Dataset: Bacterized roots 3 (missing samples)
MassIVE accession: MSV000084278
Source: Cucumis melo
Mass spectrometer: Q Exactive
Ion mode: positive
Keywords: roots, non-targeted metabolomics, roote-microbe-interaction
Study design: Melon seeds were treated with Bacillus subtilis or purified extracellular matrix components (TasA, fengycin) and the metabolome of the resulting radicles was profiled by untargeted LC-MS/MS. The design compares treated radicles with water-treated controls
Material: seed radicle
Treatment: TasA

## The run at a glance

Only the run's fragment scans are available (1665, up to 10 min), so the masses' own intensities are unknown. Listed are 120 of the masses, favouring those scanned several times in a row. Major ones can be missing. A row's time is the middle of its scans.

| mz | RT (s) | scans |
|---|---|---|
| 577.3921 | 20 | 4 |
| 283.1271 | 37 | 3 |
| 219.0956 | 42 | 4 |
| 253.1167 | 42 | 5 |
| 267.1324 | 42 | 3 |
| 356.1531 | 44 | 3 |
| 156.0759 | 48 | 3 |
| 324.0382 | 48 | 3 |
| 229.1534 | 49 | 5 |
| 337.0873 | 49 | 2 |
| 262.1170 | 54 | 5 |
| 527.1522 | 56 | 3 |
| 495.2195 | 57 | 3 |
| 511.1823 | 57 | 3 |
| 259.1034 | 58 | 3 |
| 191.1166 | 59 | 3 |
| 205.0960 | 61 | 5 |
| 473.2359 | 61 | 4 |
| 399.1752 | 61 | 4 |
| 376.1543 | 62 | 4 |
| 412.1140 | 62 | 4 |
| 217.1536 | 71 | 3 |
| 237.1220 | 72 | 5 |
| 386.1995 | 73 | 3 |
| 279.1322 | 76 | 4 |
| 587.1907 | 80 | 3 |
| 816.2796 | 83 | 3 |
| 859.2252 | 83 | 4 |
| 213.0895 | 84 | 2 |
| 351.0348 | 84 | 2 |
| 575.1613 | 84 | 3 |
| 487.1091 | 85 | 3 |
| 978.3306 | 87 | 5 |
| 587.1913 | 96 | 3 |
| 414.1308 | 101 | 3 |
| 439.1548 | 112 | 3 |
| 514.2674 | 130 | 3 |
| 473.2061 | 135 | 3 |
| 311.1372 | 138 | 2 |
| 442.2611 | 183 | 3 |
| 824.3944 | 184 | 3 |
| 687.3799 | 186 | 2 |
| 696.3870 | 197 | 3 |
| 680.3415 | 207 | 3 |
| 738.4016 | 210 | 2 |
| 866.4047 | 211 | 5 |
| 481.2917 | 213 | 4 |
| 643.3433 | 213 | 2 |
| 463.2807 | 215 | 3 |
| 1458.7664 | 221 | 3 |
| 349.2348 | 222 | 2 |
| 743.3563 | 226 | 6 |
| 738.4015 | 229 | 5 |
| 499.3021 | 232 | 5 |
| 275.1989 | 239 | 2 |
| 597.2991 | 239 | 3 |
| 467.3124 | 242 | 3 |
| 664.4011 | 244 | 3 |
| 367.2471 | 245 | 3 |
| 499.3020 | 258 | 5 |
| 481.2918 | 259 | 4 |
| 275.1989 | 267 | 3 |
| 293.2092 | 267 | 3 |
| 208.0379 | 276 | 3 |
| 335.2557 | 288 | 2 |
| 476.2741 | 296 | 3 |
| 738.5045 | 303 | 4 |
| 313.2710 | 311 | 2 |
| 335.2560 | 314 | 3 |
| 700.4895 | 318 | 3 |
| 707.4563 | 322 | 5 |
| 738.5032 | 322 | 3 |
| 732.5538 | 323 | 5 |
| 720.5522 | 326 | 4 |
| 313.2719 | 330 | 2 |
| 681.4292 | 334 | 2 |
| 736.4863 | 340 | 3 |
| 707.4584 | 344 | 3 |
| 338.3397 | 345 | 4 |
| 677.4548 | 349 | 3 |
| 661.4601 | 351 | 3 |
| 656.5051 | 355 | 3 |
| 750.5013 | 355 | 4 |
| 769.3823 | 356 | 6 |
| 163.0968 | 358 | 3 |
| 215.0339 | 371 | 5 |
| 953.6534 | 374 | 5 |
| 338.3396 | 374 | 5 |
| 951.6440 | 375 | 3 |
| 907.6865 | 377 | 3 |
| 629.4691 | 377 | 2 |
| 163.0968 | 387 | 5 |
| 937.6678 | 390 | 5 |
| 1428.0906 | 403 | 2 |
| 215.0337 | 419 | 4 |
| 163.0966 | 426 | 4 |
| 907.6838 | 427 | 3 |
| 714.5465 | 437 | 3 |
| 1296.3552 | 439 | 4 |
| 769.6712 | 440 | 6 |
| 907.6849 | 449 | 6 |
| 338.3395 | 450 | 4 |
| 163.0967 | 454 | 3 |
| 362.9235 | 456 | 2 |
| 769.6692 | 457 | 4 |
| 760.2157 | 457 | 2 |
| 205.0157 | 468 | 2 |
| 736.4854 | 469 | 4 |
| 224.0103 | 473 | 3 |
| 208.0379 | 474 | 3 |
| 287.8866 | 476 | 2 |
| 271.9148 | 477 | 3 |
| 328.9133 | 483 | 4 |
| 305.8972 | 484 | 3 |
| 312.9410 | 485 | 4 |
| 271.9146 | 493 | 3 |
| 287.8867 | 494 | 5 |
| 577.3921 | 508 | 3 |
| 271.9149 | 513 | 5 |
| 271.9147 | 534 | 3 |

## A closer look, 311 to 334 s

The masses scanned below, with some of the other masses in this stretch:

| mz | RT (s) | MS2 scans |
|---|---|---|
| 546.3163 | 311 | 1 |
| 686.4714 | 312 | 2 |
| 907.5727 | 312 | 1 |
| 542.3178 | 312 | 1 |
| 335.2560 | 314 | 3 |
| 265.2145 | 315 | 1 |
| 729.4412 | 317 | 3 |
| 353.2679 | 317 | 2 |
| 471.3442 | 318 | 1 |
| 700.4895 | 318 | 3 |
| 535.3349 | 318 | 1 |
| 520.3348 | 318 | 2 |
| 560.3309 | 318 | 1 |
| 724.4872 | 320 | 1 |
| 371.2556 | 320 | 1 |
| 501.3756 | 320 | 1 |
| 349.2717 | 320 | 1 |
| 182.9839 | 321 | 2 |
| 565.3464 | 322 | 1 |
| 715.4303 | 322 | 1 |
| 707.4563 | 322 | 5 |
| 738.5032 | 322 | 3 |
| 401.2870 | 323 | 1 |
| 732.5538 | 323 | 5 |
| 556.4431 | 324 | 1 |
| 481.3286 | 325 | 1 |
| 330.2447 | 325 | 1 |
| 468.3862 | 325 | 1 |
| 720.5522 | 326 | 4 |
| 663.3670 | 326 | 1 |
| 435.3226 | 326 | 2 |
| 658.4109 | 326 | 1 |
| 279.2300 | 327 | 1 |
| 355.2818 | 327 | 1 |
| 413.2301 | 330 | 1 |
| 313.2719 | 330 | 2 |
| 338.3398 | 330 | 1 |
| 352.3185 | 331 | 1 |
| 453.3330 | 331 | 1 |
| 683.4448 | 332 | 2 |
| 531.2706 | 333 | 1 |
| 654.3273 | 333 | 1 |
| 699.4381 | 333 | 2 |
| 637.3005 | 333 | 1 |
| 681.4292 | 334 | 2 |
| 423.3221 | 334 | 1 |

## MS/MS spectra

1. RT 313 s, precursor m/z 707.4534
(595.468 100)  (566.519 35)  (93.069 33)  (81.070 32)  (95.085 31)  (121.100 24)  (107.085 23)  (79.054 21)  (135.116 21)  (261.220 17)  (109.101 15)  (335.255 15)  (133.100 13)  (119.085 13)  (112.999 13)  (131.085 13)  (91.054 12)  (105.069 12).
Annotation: Small ions: 135.116 C10H15+, 133.100 C10H13+, 131.085 C10H11+, 121.100 C9H13+, 119.085 C9H11+, 109.101 C8H13+, 107.085 C8H11+, 105.069 C8H9+, 95.085 C7H11+, 93.069 C7H9+, 91.054 C7H7+, 81.070 C6H9+, 79.054 C6H7+.

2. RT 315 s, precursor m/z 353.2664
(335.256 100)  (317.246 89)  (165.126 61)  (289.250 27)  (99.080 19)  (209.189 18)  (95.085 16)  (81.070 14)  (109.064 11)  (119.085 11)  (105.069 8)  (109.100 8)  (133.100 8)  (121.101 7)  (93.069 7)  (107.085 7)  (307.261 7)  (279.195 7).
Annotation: Likely formula C21H36O4 ([M+H]+, ion C21H37O4+).
Peak assignments: 335.256 C21H35O3+ | 317.246 C21H33O2+ | 307.261 C20H35O2+ | 289.250 C20H33O+ | 279.195 C17H27O3+ | 209.189 C14H25O+ | 165.126 C11H17O+ | 133.100 C10H13+ | 121.101 C9H13+ | 119.085 C9H11+ | 109.100 C8H13+ | 109.064 C7H9O+ | 107.085 C8H11+ | 105.069 C8H9+ | 99.080 C6H11O+ | 95.085 C7H11+ | 93.069 C7H9+ | 81.070 C6H9+

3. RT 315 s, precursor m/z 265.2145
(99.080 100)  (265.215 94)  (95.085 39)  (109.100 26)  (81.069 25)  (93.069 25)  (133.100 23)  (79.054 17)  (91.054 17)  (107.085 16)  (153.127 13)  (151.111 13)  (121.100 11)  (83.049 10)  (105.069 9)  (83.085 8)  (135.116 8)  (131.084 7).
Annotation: Ion formula C17H29O2+; adduct and structure open.
Peak assignments: 265.215 C17H29O2+ (precursor) | 153.127 C10H17O+ | 151.111 C10H15O+ | 135.116 C10H15+ | 133.100 C10H13+ | 131.084 C10H11+ | 121.100 C9H13+ | 109.100 C8H13+ | 107.085 C8H11+ | 105.069 C8H9+ | 99.080 C6H11O+ | 95.085 C7H11+ | 93.069 C7H9+ | 91.054 C7H7+ | 83.085 C6H11+ | 83.049 C5H7O+ | 81.069 C6H9+ | 79.054 C6H7+

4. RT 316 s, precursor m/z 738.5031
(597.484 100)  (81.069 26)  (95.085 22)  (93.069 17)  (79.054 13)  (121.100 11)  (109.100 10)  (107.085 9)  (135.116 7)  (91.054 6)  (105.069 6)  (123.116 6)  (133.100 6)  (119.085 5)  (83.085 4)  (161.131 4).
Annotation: Lipid: PE 36:5 (C41H72NO8P, [M+H]+).
Peak assignments: 597.484 C39H65O4+ | 161.131 C12H17+ | 135.116 C10H15+ | 133.100 C10H13+ | 123.116 C9H15+ | 121.100 C9H13+ | 119.085 C9H11+ | 109.100 C8H13+ | 107.085 C8H11+ | 105.069 C8H9+ | 95.085 C7H11+ | 93.069 C7H9+ | 91.054 C7H7+ | 83.085 C6H11+ | 81.069 C6H9+ | 79.054 C6H7+

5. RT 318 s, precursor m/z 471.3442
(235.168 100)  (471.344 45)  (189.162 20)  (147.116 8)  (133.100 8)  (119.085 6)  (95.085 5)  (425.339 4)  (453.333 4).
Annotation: Likely enoxolone, CC1(C(=O)O)CCC2(C)CCC3(C)C(=CC(=O)C4C5(C)CCC(O)C(C)(C)C5CCC43C)C2C1 (C30H46O4, [M+H]+). Class: Prenol lipids.
Peak assignments: 471.344 C30H47O4+ (precursor) | 453.333 C30H45O3+ | 425.339 C29H45O2+ | 235.168 C15H23O2+ | 189.162 C14H21+ | 147.116 C11H15+ | 133.100 C10H13+ | 119.085 C9H11+ | 95.085 C7H11+
Structure candidates for C30H46O4 [M+H]+, most likely first: enoxolone, CC1(C(=O)O)CCC2(C)CCC3(C)C(=CC(=O)C4C5(C)CCC(O)C(C)(C)C5CCC43C)C2C1, p=72% | Obtusilin, CC1CCC2(C(=O)O)CCC3(C)C(=CC(=O)C4C5(C)CCC(O)C(C)(C)C5CCC43C)C2C1C, p=9% | CC1(C)CCC2(C(=O)O)CCC3(C)C(=CC(=O)C4C5(C)CCC(O)C(C)(C)C5CCC43C)C2C1, p=5% | Koetjapic acid, C=C(C)C1CCC2(C)C(CC=C3C4CC(C)(C(=O)O)CCC4(C)CCC32C)C1(C)CCC(=O)O, p=4% | not listed, p=10%

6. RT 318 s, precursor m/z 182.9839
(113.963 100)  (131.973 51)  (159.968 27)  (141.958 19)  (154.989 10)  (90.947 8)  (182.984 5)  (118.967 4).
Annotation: Reads as inorganic or metal-containing ion.

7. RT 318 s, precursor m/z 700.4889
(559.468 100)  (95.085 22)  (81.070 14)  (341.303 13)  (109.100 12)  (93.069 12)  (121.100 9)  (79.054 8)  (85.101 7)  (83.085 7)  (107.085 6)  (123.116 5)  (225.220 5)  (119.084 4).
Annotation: Fragments are those of a phosphatidylethanolamine. Mass fits PE 33:3, C38H70NO8P, as [M+H]+.
Peak assignments: 559.468 C36H63O4+ | 341.303 C21H41O3+ | 225.220 C15H29O+ | 123.116 C9H15+ | 121.100 C9H13+ | 119.084 C9H11+ | 109.100 C8H13+ | 107.085 C8H11+ | 95.085 C7H11+ | 93.069 C7H9+ | 85.101 C6H13+ | 83.085 C6H11+ | 81.070 C6H9+ | 79.054 C6H7+

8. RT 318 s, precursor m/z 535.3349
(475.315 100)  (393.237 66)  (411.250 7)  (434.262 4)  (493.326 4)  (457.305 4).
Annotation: Likely formula C32H48O5 ([M+Na]+, ion C32H48NaO5+).
Peak assignments: 493.326 C30H46NaO4+ | 475.315 C30H44NaO3+ | 393.237 C24H34NaO3+

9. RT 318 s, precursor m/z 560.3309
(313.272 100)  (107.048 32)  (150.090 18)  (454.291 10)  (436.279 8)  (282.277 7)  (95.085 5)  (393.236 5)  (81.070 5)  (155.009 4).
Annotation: Tentative formulas, best first: C28H51NO8P+ 0.69; C33H47NNaO5+ 0.08. The first would be C28H50NO8P as [M+H]+. Under C28H51NO8P+: fragment formulas: 436.279 C21H43NO6P+, 393.236 C19H38O6P+, 313.272 C19H37O3+, 282.277 C18H36NO+, 155.009 C3H8O5P+, 150.090 C9H12NO+, 107.048 C7H7O+, 95.085 C7H11+, 81.070 C6H9+.

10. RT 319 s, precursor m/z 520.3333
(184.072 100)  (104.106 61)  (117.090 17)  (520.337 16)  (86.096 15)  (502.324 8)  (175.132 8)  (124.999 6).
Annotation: Tentative formulas, best first: C24H52NNaO7P+ 0.15. Small ions: 117.090 C6H13O2+, 104.106 C5H14NO+, 86.096 C5H12N+. Often a marker: 104.106 (choline); isomers are possible.

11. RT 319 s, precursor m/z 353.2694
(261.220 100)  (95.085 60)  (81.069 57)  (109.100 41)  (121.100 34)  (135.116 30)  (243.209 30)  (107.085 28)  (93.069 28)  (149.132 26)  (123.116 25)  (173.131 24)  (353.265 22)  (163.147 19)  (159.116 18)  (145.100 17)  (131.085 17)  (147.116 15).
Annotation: Small ions: 163.147 C12H19+, 149.132 C11H17+, 147.116 C11H15+, 145.100 C11H13+, 135.116 C10H15+, 131.085 C10H11+, 123.116 C9H15+, 121.100 C9H13+, 109.100 C8H13+, 107.085 C8H11+, 95.085 C7H11+, 93.069 C7H9+, 81.069 C6H9+.

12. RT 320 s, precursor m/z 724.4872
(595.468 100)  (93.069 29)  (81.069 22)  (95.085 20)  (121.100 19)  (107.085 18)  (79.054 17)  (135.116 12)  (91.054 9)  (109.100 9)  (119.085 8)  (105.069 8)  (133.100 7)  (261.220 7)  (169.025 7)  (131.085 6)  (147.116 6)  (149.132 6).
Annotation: Tentative composition C40H71NO8P+.
Peak assignments: 261.220 C18H29O+ | 169.025 C4H10O5P+ | 149.132 C11H17+ | 147.116 C11H15+ | 135.116 C10H15+ | 133.100 C10H13+ | 131.085 C10H11+ | 121.100 C9H13+ | 119.085 C9H11+ | 109.100 C8H13+ | 107.085 C8H11+ | 105.069 C8H9+ | 95.085 C7H11+ | 93.069 C7H9+ | 91.054 C7H7+ | 81.069 C6H9+ | 79.054 C6H7+

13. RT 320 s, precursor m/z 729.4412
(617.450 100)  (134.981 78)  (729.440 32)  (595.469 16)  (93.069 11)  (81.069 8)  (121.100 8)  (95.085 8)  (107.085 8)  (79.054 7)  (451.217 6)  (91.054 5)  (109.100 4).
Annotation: Likely CCC=CCC=CCC=CCCCCCCCC(=O)OCC(COP(=O)(O)OC)OC(=O)CCCCCCCC=CCC=CCC=CCC or a close isomer (C40H67O8P, [M+Na]+). Class: Glycerophospholipids. This scan alone may not settle the call.
Peak assignments: 729.440 C40H67NaO8P+ (precursor) | 595.469 C39H63O4+ | 134.981 CH5NaO4P+ | 121.100 C9H13+ | 109.100 C8H13+ | 107.085 C8H11+ | 95.085 C7H11+ | 93.069 C7H9+ | 91.054 C7H7+ | 81.069 C6H9+ | 79.054 C6H7+
Structure candidates for C40H67O8P [M+Na]+, most likely first: CCC=CCC=CCC=CCCCCCCCC(=O)OCC(COP(=O)(O)OC)OC(=O)CCCCCCCC=CCC=CCC=CCC, p=42% | CCC=CCC=CCC=CCC=CCCCCCCC(=O)OC(COC(=O)CCCCCCCC=CCC=CCCC)COP(=O)(O)OC, p=6% | not listed, p=52%

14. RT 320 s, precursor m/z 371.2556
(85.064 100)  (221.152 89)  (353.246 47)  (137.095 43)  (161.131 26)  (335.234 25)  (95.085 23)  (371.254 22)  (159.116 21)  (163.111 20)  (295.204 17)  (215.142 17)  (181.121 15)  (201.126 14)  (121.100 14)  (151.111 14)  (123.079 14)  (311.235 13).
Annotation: Likely formula C24H34O3 ([M+H]+, ion C24H35O3+). Class: Steroids and steroid derivatives.
Peak assignments: 371.254 C24H35O3+ (precursor) | 353.246 C24H33O2+ | 335.234 C24H31O+ | 311.235 C22H31O+ | 295.204 C21H27O+ | 221.152 C14H21O2+ | 215.142 C15H19O+ | 201.126 C14H17O+ | 181.121 C11H17O2+ | 163.111 C11H15O+ | 161.131 C12H17+ | 159.116 C12H15+ | 151.111 C10H15O+ | 137.095 C9H13O+ | 123.079 C8H11O+ | 121.100 C9H13+ | 95.085 C7H11+ | 85.064 C5H9O+
Structure candidates for C24H34O3 [M+H]+, most likely first: CC(=O)C1CCC2(C)C3CC=C4C(CCC(=O)C4(C)C)C3(C)C(=O)CC12C (in silico), p=12% | not listed, p=88%

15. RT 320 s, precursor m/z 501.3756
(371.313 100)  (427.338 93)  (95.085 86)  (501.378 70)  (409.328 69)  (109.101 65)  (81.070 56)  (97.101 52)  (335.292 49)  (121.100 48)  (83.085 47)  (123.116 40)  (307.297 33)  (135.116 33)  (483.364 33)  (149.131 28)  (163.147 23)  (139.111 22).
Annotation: Best formula C28H52O7 as [M+H]+; not identified further.
Peak assignments: 501.378 C28H53O7+ (precursor) | 483.364 C28H51O6+ | 427.338 C25H47O5+ | 409.328 C25H45O4+ | 371.313 C22H43O4+ | 335.292 C22H39O2+ | 307.297 C21H39O+ | 163.147 C12H19+ | 149.131 C11H17+ | 139.111 C9H15O+ | 135.116 C10H15+ | 123.116 C9H15+ | 121.100 C9H13+ | 109.101 C8H13+ | 97.101 C7H13+ | 95.085 C7H11+ | 83.085 C6H11+ | 81.070 C6H9+

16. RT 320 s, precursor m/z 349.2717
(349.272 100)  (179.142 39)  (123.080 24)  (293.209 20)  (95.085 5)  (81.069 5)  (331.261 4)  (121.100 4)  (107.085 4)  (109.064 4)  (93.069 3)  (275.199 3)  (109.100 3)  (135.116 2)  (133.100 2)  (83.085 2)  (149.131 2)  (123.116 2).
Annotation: Ion formula C22H37O3+; adduct and structure open.
Peak assignments: 349.272 C22H37O3+ (precursor) | 331.261 C22H35O2+ | 293.209 C18H29O3+ | 275.199 C18H27O2+ | 179.142 C12H19O+ | 149.131 C11H17+ | 135.116 C10H15+ | 133.100 C10H13+ | 123.116 C9H15+ | 123.080 C8H11O+ | 121.100 C9H13+ | 109.100 C8H13+ | 109.064 C7H9O+ | 107.085 C8H11+ | 95.085 C7H11+ | 93.069 C7H9+ | 83.085 C6H11+ | 81.069 C6H9+

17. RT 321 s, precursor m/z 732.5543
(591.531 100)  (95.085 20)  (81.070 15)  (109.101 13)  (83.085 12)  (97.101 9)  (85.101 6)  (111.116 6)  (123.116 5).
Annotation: Tentative formulas, best first: C40H78NO10+ 0.19; C47H74NO5+ 0.11. Small ions: 111.116 C8H15+, 109.101 C8H13+, 97.101 C7H13+, 95.085 C7H11+, 85.101 C6H13+, 83.085 C6H11+, 81.070 C6H9+.

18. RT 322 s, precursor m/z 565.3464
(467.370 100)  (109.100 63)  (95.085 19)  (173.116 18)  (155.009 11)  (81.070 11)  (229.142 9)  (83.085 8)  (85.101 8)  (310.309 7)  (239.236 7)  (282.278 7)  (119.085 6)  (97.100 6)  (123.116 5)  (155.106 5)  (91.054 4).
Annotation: Probably PA 25:1;O, C28H53O9P, as [M+H]+.
Peak assignments: 467.370 C28H51O5+ | 239.236 C16H31O+ | 229.142 C12H21O4+ | 173.116 C9H17O3+ | 155.106 C9H15O2+ | 155.009 C3H8O5P+ | 123.116 C9H15+ | 119.085 C9H11+ | 109.100 C8H13+ | 97.100 C7H13+ | 95.085 C7H11+ | 91.054 C7H7+ | 85.101 C6H13+ | 83.085 C6H11+ | 81.070 C6H9+

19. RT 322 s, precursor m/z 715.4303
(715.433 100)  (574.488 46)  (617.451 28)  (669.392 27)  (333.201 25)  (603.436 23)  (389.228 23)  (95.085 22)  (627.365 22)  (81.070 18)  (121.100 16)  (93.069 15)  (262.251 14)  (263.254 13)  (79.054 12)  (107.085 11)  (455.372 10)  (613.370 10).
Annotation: Small ions: 121.100 C9H13+, 107.085 C8H11+, 95.085 C7H11+, 93.069 C7H9+, 81.070 C6H9+, 79.054 C6H7+.

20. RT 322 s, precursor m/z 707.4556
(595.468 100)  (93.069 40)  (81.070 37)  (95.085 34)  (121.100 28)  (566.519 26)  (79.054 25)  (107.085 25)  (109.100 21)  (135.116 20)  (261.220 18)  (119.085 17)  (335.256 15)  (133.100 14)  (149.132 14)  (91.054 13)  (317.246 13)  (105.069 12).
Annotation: Tentative composition C38H69NaO8P+. This ion alone may not settle the call.
Peak assignments: 335.256 C21H35O3+ | 317.246 C21H33O2+ | 261.220 C18H29O+ | 149.132 C11H17+ | 135.116 C10H15+ | 133.100 C10H13+ | 121.100 C9H13+ | 119.085 C9H11+ | 109.100 C8H13+ | 107.085 C8H11+ | 105.069 C8H9+ | 95.085 C7H11+ | 93.069 C7H9+ | 91.054 C7H7+ | 81.070 C6H9+ | 79.054 C6H7+

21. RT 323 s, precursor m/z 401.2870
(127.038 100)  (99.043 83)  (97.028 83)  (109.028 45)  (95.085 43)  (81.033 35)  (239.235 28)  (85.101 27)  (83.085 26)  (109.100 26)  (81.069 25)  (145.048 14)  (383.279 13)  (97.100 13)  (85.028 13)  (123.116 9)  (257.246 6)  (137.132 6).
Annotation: Ion formula C22H41O6+; adduct and structure open.
Peak assignments: 257.246 C16H33O2+ | 239.235 C16H31O+ | 145.048 C6H9O4+ | 137.132 C10H17+ | 127.038 C6H7O3+ | 123.116 C9H15+ | 109.100 C8H13+ | 109.028 C6H5O2+ | 99.043 C5H7O2+ | 97.100 C7H13+ | 97.028 C5H5O2+ | 95.085 C7H11+ | 85.101 C6H13+ | 85.028 C4H5O2+ | 83.085 C6H11+ | 81.069 C6H9+ | 81.033 C5H5O+

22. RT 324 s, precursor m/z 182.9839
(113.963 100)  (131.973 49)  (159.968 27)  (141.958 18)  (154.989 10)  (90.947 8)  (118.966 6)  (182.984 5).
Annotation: Reads as inorganic or metal-containing ion.

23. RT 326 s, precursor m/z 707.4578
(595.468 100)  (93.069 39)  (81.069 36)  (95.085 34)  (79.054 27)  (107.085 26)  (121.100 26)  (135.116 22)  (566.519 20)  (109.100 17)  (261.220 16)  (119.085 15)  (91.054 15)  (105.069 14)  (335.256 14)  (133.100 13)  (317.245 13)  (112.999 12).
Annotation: Tentative composition C38H69NaO8P+. This ion alone may not settle the call.
Peak assignments: 335.256 C21H35O3+ | 317.245 C21H33O2+ | 261.220 C18H29O+ | 135.116 C10H15+ | 133.100 C10H13+ | 121.100 C9H13+ | 119.085 C9H11+ | 109.100 C8H13+ | 107.085 C8H11+ | 105.069 C8H9+ | 95.085 C7H11+ | 93.069 C7H9+ | 91.054 C7H7+ | 81.069 C6H9+ | 79.054 C6H7+

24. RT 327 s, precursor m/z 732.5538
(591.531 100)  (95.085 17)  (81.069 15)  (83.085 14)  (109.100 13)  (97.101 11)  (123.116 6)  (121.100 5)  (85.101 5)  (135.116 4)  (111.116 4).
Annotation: Tentative formulas, best first: C47H74NO5+ 0.17. Small ions: 123.116 C9H15+, 121.100 C9H13+, 109.100 C8H13+, 97.101 C7H13+, 95.085 C7H11+, 83.085 C6H11+, 81.069 C6H9+.

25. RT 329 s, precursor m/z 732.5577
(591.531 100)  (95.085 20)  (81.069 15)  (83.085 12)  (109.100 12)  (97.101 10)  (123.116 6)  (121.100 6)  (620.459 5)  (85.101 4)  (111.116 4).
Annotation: Tentative formulas, best first: C40H78NO10+ 0.86. Under C40H78NO10+: assigned ions: 591.531 C38H71O4+, 123.116 C9H15+, 121.100 C9H13+, 111.116 C8H15+, 109.100 C8H13+, 97.101 C7H13+, 95.085 C7H11+, 85.101 C6H13+, 83.085 C6H11+, 81.069 C6H9+.

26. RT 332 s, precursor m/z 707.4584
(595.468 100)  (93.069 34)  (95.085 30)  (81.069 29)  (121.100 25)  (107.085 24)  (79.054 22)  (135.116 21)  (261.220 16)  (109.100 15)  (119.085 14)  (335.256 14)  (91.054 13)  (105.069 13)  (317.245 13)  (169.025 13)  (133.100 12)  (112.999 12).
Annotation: Tentative composition C38H69NaO8P+. Class: Glycerophospholipids. This ion alone may not settle the call.
Peak assignments: 335.256 C21H35O3+ | 317.245 C21H33O2+ | 261.220 C18H29O+ | 135.116 C10H15+ | 133.100 C10H13+ | 121.100 C9H13+ | 119.085 C9H11+ | 109.100 C8H13+ | 107.085 C8H11+ | 105.069 C8H9+ | 95.085 C7H11+ | 93.069 C7H9+ | 91.054 C7H7+ | 81.069 C6H9+ | 79.054 C6H7+

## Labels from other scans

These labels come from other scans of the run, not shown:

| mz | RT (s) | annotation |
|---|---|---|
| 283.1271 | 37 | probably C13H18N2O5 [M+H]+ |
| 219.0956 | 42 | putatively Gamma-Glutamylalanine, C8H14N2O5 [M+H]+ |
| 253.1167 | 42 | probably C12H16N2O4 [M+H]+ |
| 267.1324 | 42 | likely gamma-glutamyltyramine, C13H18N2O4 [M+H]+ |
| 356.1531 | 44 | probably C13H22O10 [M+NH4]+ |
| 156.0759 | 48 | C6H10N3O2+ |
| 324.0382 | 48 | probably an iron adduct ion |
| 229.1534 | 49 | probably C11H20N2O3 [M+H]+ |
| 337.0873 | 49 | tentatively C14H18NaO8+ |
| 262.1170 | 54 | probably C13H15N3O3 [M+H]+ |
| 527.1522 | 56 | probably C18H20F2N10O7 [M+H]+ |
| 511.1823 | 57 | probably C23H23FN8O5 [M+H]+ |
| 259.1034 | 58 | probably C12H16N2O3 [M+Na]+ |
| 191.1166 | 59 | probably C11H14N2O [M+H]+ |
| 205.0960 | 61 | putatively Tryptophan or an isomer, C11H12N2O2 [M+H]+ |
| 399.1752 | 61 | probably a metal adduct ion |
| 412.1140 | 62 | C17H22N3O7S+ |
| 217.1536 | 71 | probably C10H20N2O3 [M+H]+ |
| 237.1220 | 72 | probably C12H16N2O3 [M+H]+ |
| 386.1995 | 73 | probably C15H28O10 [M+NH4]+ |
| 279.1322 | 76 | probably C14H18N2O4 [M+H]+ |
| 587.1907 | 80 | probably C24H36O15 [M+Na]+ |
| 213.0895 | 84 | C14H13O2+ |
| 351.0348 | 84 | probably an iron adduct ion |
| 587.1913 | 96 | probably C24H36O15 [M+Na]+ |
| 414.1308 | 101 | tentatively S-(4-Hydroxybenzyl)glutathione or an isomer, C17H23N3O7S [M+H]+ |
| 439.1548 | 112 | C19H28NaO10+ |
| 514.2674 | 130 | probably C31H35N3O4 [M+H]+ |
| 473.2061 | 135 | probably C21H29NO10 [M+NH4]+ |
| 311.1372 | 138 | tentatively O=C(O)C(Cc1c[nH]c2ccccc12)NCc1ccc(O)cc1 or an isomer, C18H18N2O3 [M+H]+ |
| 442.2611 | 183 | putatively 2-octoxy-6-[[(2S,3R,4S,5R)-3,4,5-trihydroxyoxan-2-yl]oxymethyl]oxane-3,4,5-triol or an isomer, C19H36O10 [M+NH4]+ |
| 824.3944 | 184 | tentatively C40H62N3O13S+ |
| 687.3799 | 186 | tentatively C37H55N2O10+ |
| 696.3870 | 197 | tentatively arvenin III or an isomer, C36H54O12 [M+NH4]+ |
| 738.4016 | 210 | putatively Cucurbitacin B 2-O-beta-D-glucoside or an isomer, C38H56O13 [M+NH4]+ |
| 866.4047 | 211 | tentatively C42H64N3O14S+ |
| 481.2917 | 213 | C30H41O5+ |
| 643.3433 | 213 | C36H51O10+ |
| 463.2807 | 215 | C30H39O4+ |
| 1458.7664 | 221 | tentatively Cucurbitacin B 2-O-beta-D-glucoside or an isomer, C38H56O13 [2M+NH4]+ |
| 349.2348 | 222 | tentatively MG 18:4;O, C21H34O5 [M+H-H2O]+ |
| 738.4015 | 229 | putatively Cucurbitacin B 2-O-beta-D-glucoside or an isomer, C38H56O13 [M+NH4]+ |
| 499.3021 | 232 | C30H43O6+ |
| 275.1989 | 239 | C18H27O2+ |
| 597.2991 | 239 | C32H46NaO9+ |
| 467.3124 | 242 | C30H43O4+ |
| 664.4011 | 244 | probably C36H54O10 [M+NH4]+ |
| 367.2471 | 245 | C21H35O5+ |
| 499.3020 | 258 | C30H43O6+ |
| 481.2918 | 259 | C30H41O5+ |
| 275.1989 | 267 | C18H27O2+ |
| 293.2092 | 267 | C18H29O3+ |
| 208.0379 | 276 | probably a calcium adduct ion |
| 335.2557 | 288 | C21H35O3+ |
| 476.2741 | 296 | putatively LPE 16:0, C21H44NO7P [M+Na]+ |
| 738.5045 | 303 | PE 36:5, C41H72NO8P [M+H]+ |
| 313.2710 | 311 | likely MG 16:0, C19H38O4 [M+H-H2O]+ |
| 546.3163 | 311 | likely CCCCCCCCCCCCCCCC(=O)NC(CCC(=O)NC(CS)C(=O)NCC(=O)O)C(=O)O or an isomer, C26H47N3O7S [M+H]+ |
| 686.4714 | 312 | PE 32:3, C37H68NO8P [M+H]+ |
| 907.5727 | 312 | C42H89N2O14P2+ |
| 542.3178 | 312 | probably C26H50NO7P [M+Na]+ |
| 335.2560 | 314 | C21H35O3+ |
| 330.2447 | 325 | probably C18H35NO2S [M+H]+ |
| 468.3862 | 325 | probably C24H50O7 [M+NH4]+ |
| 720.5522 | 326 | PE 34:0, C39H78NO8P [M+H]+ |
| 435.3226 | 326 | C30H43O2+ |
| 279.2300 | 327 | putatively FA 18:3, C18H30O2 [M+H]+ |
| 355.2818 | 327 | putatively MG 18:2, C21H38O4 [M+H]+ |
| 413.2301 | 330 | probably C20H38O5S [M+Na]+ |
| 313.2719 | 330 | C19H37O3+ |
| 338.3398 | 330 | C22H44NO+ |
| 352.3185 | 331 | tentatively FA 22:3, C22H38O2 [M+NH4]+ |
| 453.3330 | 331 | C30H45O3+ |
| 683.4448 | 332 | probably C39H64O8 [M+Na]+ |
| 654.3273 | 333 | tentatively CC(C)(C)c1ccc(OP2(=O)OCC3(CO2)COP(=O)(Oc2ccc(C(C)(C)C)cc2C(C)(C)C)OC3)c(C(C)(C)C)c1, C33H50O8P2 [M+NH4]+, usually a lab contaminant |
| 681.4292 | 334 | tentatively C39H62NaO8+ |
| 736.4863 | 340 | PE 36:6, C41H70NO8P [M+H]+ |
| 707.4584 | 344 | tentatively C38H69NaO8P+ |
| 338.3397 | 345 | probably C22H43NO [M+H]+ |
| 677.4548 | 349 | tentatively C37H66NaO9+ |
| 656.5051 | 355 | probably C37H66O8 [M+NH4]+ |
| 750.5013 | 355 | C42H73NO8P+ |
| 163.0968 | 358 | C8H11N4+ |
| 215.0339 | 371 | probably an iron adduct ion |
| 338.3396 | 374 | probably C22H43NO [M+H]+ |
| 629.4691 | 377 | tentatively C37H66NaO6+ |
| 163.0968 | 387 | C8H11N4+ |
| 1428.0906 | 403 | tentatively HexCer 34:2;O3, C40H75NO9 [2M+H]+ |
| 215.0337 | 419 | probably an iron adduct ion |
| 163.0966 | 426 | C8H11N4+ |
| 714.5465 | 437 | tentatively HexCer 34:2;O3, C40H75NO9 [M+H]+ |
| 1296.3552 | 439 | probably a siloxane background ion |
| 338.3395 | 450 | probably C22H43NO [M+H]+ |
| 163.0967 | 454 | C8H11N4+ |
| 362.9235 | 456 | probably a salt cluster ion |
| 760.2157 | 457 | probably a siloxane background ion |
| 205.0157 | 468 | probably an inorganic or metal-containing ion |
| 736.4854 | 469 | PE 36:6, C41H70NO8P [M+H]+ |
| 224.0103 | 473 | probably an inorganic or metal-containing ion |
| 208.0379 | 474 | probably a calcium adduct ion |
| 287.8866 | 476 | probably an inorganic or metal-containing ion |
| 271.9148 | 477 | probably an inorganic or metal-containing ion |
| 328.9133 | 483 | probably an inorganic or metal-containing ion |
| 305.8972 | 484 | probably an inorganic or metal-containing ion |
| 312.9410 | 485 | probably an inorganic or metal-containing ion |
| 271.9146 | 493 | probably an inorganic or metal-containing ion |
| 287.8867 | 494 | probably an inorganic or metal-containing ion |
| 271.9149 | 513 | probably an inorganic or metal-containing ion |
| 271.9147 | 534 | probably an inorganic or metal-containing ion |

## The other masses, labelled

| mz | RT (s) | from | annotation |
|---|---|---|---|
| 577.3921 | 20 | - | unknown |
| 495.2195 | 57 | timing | probably [2M+Na]+ of the molecule that gives 259.1034 (C12H16N2O3) |
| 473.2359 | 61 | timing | probably [2M+H]+ of the molecule that gives 259.1034 (C12H16N2O3) |
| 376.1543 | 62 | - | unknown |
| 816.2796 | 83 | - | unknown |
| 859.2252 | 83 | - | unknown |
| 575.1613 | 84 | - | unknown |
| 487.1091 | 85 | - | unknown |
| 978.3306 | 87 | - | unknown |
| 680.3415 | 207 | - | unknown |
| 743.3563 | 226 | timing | probably [M+Na]+ of the molecule that gives 738.4015 (putatively Cucurbitacin B 2-O-beta-D-glucoside or an isomer) |
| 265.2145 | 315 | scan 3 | C17H29O2+ |
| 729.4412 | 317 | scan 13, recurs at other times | likely CCC=CCC=CCC=CCCCCCCCC(=O)OCC(COP(=O)(O)OC)OC(=O)CCCCCCCC=CCC=CCC=CCC or an isomer, C40H67O8P [M+Na]+ (perhaps background, or a peak's tail) |
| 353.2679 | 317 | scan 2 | probably C21H36O4 [M+H]+ |
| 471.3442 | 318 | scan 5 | likely enoxolone, C30H46O4 [M+H]+ |
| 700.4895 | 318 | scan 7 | PE 33:3, C38H70NO8P [M+H]+ |
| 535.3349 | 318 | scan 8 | probably C32H48O5 [M+Na]+ |
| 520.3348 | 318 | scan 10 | unknown |
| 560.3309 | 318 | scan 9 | unknown |
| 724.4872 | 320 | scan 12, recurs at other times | tentatively C40H71NO8P+ (perhaps background, or a peak's tail) |
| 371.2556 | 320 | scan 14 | probably C24H34O3 [M+H]+ |
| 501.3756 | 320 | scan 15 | probably C28H52O7 [M+H]+ |
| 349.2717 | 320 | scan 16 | C22H37O3+ |
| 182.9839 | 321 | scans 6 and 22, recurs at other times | probably an inorganic or metal-containing ion (perhaps background, or a peak's tail) |
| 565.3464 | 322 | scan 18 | likely PA 25:1;O, C28H53O9P [M+H]+ |
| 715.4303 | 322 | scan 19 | unknown |
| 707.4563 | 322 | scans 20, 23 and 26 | tentatively C38H69NaO8P+ |
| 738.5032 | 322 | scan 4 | PE 36:5, C41H72NO8P [M+H]+ |
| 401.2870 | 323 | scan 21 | C22H41O6+ |
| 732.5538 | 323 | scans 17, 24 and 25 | unknown |
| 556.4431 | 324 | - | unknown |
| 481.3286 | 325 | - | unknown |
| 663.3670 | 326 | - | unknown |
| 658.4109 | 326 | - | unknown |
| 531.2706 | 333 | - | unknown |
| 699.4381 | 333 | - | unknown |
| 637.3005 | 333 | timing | probably [M+H]+ of the molecule that gives 654.3273 (C33H50O8P2), usually a lab contaminant |
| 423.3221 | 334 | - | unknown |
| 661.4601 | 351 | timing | probably [M+Na]+ of the molecule that gives 656.5051 (C37H66O8) |
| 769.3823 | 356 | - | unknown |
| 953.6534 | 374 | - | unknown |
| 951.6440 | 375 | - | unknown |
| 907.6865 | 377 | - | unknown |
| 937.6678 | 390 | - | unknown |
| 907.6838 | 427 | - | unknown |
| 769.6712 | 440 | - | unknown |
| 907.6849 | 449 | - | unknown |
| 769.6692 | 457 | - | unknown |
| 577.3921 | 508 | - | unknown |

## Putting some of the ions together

- At 58 s, 3 masses probably come from one molecule, C12H16N2O3: 259.1034 [M+Na]+, 473.2359 [2M+H]+ and 495.2195 [2M+Na]+.
- At 229 s, 2 masses probably come from one molecule, putatively Cucurbitacin B 2-O-beta-D-glucoside or an isomer (C38H56O13): 738.4015 [M+NH4]+ and 743.3563 [M+Na]+.
- At 333 s, 2 masses probably come from one molecule, tentatively CC(C)(C)c1ccc(OP2(=O)OCC3(CO2)COP(=O)(Oc2ccc(C(C)(C)C)cc2C(C)(C)C)OC3)c(C(C)(C)C)c1 (C33H50O8P2), usually a lab contaminant: 654.3273 [M+NH4]+ and 637.3005 [M+H]+.
- At 355 s, 2 masses probably come from one molecule, C37H66O8: 656.5051 [M+NH4]+ and 661.4601 [M+Na]+.